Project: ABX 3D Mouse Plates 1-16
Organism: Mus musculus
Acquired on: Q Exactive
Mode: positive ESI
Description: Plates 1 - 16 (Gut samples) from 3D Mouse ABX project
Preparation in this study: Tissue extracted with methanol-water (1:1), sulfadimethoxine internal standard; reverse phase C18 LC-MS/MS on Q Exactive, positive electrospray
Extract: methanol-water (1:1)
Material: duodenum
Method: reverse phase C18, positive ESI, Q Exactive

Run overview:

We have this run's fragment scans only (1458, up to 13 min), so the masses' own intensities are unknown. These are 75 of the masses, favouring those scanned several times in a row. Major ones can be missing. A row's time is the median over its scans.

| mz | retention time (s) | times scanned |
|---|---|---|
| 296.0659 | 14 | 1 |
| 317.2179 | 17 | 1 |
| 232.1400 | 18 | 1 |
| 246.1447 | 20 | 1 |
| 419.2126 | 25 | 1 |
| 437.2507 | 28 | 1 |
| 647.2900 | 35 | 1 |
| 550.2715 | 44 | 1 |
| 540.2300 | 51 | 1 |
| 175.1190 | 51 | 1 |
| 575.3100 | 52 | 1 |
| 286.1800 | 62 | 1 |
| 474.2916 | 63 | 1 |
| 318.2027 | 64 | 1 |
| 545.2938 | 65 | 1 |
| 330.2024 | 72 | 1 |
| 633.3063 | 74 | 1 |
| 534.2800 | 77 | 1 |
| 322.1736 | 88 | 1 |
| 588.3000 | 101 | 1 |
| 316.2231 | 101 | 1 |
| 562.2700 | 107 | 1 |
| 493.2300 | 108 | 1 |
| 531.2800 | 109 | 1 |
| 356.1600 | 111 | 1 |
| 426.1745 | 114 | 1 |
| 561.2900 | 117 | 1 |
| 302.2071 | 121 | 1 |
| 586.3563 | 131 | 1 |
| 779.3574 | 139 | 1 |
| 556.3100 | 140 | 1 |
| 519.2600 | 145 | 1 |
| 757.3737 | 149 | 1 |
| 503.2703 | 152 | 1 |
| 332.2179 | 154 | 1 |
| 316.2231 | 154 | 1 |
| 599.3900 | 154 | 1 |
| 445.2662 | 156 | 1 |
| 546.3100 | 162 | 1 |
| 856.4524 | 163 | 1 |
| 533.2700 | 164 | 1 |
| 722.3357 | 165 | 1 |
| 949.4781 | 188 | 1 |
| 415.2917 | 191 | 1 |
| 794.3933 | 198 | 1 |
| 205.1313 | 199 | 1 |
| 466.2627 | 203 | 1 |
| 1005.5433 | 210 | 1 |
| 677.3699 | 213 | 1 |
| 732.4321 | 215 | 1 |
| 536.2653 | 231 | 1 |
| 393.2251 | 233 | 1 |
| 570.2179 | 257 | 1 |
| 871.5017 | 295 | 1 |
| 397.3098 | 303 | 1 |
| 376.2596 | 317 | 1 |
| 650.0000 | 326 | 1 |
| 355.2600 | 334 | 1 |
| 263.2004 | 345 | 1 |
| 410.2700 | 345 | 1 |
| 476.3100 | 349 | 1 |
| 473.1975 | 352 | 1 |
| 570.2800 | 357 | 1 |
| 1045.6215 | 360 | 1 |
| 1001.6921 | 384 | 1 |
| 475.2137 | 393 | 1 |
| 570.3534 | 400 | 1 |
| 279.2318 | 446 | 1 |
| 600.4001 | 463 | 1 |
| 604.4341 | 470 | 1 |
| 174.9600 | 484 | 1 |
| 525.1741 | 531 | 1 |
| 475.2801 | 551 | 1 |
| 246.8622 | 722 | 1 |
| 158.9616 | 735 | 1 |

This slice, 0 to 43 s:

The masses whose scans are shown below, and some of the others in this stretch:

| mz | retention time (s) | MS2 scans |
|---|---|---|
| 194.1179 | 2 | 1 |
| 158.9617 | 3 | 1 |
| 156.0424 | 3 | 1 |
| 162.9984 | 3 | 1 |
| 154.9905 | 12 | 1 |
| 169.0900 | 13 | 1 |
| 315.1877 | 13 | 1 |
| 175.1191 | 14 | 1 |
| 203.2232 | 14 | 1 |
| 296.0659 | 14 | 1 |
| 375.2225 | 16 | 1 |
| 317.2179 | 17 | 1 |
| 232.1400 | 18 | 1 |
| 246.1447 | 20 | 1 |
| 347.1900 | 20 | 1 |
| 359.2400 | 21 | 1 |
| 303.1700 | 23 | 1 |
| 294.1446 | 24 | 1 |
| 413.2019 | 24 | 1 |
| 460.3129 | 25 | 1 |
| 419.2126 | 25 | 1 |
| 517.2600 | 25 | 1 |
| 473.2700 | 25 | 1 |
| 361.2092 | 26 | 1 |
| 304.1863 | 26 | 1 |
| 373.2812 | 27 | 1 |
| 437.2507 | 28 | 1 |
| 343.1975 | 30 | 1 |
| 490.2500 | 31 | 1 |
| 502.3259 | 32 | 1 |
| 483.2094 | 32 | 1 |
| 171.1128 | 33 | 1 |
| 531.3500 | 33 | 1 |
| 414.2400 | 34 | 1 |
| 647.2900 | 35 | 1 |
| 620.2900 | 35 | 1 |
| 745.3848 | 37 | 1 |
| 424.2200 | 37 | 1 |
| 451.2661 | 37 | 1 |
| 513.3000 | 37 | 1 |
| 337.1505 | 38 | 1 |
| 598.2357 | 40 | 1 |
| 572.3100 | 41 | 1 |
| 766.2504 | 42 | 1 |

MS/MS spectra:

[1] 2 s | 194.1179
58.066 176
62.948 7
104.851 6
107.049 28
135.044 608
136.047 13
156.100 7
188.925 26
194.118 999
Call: Tentatively (4-carboxyphenyl)methyl-trimethylazanium, C[N+](C)(C)Cc1ccc(C(=O)O)cc1 (C11H16NO2, [M]+). Estimated probability 0.58.
Structure candidates for C11H16NO2 [M]+, most likely first: (4-carboxyphenyl)methyl-trimethylazanium, C[N+](C)(C)Cc1ccc(C(=O)O)cc1: 0.58; (3-carboxyphenyl)methyl-trimethylazanium, C[N+](C)(C)Cc1cccc(C(=O)O)c1: 0.06; none of these: 0.36
Annotated peaks: 58.066: C3H8N+; 107.049: C7H7O+; 135.044: C8H7O2+; 194.118: precursor

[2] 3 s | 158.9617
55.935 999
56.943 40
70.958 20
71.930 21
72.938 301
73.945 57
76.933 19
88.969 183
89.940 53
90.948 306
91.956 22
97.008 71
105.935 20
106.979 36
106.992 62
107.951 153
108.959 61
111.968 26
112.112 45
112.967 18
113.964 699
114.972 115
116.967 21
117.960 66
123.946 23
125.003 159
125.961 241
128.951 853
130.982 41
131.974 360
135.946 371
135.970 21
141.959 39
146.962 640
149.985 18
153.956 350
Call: Likely salt cluster ion. Estimated probability 0.80.

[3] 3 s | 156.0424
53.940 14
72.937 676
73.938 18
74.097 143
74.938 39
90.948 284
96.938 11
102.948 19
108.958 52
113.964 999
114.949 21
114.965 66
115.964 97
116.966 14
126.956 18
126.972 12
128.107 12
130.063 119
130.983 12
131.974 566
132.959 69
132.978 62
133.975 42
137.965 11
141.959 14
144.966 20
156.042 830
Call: Likely inorganic or metal-containing ion. This scan alone may not settle the call. Estimated probability 0.78.

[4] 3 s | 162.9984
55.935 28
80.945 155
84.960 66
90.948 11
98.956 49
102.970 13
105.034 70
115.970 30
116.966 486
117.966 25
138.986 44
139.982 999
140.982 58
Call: Likely inorganic or metal-containing ion. Estimated probability 0.80.

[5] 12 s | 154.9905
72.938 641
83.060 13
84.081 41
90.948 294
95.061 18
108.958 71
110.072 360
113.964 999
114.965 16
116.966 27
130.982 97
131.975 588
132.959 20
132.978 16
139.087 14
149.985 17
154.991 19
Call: Likely inorganic or metal-containing ion. Estimated probability 0.80.

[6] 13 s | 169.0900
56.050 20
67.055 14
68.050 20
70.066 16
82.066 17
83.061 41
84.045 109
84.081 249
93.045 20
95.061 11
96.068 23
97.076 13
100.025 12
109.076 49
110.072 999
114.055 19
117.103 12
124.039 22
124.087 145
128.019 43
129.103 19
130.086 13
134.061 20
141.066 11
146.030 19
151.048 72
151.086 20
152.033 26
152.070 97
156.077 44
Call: Formula: undetermined. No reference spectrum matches.

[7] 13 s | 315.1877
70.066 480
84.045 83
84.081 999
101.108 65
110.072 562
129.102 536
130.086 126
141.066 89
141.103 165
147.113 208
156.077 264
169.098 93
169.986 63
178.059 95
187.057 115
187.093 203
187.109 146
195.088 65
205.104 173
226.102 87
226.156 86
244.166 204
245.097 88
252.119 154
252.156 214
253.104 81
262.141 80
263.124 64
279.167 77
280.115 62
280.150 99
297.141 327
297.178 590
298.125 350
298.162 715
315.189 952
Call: Losses from the precursor: NH3 to 298.162, H2O to 297.178. Fragments with one fitting formula: 147.113 C6H15N2O2+, 130.086 C6H12NO2+, 110.072 C5H8N3+, 101.108 C5H13N2+, 84.081 C5H10N+, 84.045 C4H6NO+, 70.066 C4H8N+. Formula: undetermined. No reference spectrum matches.

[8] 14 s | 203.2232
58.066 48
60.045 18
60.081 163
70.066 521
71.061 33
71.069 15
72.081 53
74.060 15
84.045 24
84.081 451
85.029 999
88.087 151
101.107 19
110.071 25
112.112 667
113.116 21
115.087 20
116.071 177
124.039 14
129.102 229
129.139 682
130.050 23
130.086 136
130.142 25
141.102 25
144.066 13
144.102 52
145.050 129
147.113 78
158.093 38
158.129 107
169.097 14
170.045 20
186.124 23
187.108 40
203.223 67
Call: Spermine, NCCCNCCCCNCCCN; C10H26N4, [M+H]+. No standard was run. Much of the strong signal is not assigned to this ion.

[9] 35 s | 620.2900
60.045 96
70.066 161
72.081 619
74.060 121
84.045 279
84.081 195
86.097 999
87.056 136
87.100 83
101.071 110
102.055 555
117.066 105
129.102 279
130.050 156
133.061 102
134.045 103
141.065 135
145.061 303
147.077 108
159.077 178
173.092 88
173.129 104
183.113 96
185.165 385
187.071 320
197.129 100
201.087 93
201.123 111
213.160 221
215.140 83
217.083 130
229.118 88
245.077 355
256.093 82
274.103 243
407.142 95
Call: Fragments with one fitting formula: 173.129 C8H17N2O2+, 173.092 C7H13N2O3+, 159.077 C6H11N2O3+, 147.077 C5H11N2O3+, 145.061 C5H9N2O3+, 141.065 C6H9N2O2+, 130.050 C5H8NO3+, 117.066 C4H9N2O2+, 102.055 C4H8NO2+, 101.071 C4H9N2O+, 87.056 C3H7N2O+, 86.097 C5H12N+, 84.081 C5H10N+, 84.045 C4H6NO+, 74.060 C3H8NO+, 72.081 C4H10N+, 70.066 C4H8N+, 60.045 C2H6NO+. Formula: undetermined. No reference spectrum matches.

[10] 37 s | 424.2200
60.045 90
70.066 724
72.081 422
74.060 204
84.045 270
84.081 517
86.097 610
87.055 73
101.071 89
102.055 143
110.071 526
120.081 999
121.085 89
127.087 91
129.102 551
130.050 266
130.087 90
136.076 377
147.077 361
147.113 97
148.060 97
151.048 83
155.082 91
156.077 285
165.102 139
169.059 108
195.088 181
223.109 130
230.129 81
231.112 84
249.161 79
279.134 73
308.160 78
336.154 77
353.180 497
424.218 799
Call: Fragments with one fitting formula: 165.102 C9H13N2O+, 156.077 C6H10N3O2+, 155.082 C7H11N2O2+, 147.113 C6H15N2O2+, 147.077 C5H11N2O3+, 136.076 C8H10NO+, 130.087 C6H12NO2+, 130.050 C5H8NO3+, 127.087 C6H11N2O+, 120.081 C8H10N+, 110.071 C5H8N3+, 102.055 C4H8NO2+, 101.071 C4H9N2O+, 87.055 C3H7N2O+, 86.097 C5H12N+, 84.081 C5H10N+, 84.045 C4H6NO+, 74.060 C3H8NO+, 72.081 C4H10N+, 70.066 C4H8N+, 60.045 C2H6NO+. Formula candidates: C19H30N5O6+ 0.09. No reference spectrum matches.

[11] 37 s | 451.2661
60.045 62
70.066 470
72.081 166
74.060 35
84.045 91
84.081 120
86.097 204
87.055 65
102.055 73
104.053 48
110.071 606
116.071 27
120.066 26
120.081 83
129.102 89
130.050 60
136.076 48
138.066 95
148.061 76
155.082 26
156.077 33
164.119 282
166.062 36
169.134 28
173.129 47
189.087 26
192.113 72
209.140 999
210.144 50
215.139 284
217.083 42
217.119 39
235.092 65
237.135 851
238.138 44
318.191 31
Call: C21H35N6O5+; most likely C21H34N6O5 as [M+H]+. No structure assigned. Estimated probability 0.89.
Structure candidates for C21H34N6O5 [M+H]+, most likely first: CC(C)C(N)C(=O)NC(Cc1cnc[nH]1)C(=O)N1CCCC1C(=O)NC(C(=O)O)C(C)C (in silico): 0.06; CC(C)C(N)C(=O)NC(Cc1cnc[nH]1)C(=O)NC(C(=O)N1CCCC1C(=O)O)C(C)C (in silico): 0.04; none of these: 0.90
Annotated peaks: 60.045: C2H6NO+; 70.066: C4H8N+; 72.081: C4H10N+; 84.045: C4H6NO+; 84.081: C5H10N+; 86.097: C5H12N+; 87.055: C3H7N2O+; 102.055: C4H8NO2+; 110.071: C5H8N3+; 120.081: C8H10N+; 130.050: C5H8NO3+; 136.076: C8H10NO+; 138.066: C6H8N3O+; 148.061: C5H10NO4+; 164.119: C9H14N3+; 173.129: C8H17N2O2+; 192.113: C10H14N3O+; 209.140: C10H17N4O+; 215.139: C10H19N2O3+; 237.135: C11H17N4O2+

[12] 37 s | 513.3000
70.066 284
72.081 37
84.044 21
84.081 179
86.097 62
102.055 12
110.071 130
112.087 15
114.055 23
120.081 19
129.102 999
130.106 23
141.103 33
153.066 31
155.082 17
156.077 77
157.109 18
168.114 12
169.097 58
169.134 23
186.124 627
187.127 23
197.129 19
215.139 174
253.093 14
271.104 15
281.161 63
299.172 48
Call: Fragments with one fitting formula: 169.097 C8H13N2O2+, 156.077 C6H10N3O2+, 110.071 C5H8N3+, 86.097 C5H12N+, 84.081 C5H10N+, 70.066 C4H8N+. Formula: undetermined. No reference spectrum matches.

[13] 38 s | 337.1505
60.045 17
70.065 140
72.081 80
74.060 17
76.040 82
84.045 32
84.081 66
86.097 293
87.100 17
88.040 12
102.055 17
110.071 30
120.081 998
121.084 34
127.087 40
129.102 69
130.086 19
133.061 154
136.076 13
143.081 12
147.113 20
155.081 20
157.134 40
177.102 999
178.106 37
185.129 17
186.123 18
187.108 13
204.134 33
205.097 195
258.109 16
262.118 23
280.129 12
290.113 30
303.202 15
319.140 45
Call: [M+H]+ of C15H20N4O5; a weak lead is NCC(=O)NC(Cc1ccccc1)C(=O)NCC(=O)NCC(=O)O or something close to it. Estimated probability 0.52.
Annotated peaks: 70.065: C4H8N+; 72.081: C4H10N+; 76.040: C2H6NO2+; 84.081: C5H10N+; 86.097: C5H12N+; 120.081: C8H10N+; 127.087: C6H11N2O+; 133.061: C4H9N2O3+; 177.102: C10H13N2O+; 205.097: C11H13N2O2+; 319.140: C15H19N4O4+

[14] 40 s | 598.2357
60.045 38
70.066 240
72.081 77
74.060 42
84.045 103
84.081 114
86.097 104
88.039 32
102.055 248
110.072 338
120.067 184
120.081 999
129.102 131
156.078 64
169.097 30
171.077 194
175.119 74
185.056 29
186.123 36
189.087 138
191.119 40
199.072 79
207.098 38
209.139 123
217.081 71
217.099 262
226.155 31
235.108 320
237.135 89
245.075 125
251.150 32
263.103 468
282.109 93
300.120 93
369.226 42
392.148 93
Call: C25H36N5O12+; most likely C25H35N5O12 as [M+H]+. No structure assigned. This scan alone may not settle the call. Estimated probability 0.88.
Structure candidates for C25H35N5O12 [M+H]+, most likely first: CC(O)C(NC(=O)C(CO)NC(=O)C(CCC(=O)O)NC(=O)C(CC(=O)O)NC(=O)C(N)Cc1ccccc1)C(=O)O (in silico): 0.17; none of these: 0.83
Annotated peaks: 70.066: C4H8N+; 72.081: C4H10N+; 74.060: C3H8NO+; 84.045: C4H6NO+; 84.081: C5H10N+; 86.097: C5H12N+; 102.055: C4H8NO2+; 110.072: C5H8N3+; 120.067: C4H10NO3+; 120.081: C8H10N+; 156.078: C6H10N3O2+; 171.077: C7H11N2O3+; 175.119: C6H15N4O2+; 189.087: C7H13N2O4+; 191.119: C11H15N2O+; 199.072: C8H11N2O4+; 235.108: C12H15N2O3+; 237.135: C11H17N4O2+; 263.103: C13H15N2O4+; 282.109: C12H16N3O5+; 300.120: C12H18N3O6+

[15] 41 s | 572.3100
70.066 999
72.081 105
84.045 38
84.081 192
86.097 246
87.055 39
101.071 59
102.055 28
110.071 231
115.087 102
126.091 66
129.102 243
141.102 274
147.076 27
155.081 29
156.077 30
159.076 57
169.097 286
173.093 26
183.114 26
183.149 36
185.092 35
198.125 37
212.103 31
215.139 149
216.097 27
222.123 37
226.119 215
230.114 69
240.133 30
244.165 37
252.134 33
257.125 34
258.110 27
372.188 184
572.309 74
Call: Fragments with one fitting formula: 169.097 C8H13N2O2+, 141.102 C7H13N2O+, 115.087 C5H11N2O+, 110.071 C5H8N3+, 101.071 C4H9N2O+, 86.097 C5H12N+, 84.081 C5H10N+, 72.081 C4H10N+, 70.066 C4H8N+. Formula: undetermined. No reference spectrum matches.

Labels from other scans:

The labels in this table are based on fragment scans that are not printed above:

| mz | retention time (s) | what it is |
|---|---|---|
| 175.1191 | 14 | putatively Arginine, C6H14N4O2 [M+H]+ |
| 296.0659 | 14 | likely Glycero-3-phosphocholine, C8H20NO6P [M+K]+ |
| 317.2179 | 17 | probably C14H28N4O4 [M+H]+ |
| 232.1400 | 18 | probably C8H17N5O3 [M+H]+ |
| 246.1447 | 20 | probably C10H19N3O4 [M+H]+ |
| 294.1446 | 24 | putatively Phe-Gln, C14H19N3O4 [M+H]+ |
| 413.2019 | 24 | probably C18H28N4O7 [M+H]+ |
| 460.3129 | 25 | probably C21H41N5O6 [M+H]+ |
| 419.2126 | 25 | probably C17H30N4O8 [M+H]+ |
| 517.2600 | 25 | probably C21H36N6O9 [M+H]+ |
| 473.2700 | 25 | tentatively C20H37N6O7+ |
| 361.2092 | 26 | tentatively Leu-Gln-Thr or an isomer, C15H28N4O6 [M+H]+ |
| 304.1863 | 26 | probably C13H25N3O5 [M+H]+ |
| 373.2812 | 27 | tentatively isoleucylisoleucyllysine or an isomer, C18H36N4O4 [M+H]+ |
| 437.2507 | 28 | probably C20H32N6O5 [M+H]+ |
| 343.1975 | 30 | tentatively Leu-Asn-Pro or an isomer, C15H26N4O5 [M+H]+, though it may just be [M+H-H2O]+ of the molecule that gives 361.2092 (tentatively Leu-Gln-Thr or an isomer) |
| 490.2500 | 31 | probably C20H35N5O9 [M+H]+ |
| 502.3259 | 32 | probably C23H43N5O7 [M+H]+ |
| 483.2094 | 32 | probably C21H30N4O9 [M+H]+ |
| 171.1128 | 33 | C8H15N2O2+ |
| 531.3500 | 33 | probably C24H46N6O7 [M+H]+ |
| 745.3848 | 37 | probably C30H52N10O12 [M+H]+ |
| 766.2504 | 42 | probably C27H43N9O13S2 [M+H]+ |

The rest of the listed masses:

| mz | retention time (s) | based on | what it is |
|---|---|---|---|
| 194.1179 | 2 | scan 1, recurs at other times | tentatively (4-carboxyphenyl)methyl-trimethylazanium, C11H16NO2 [M]+, usually a lab contaminant (perhaps background, or a peak's tail) |
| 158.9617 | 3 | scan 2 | probably a salt cluster ion |
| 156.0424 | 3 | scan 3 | probably an inorganic or metal-containing ion |
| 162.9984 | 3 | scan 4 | probably an inorganic or metal-containing ion |
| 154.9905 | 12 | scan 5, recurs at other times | probably an inorganic or metal-containing ion (perhaps background, or a peak's tail) |
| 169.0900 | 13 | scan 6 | unknown |
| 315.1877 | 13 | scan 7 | unknown |
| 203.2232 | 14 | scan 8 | likely Spermine, C10H26N4 [M+H]+ (the spectrum may be mixed) |
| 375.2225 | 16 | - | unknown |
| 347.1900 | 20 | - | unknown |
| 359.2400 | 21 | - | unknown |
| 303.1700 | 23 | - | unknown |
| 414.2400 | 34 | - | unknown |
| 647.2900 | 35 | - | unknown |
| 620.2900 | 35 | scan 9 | unknown |
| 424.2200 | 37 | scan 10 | unknown |
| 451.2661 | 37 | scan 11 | probably C21H34N6O5 [M+H]+ |
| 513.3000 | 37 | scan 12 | unknown |
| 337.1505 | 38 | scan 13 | tentatively NCC(=O)NC(Cc1ccccc1)C(=O)NCC(=O)NCC(=O)O or an isomer, C15H20N4O5 [M+H]+ |
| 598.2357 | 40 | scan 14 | probably C25H35N5O12 [M+H]+ |
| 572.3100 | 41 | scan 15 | unknown |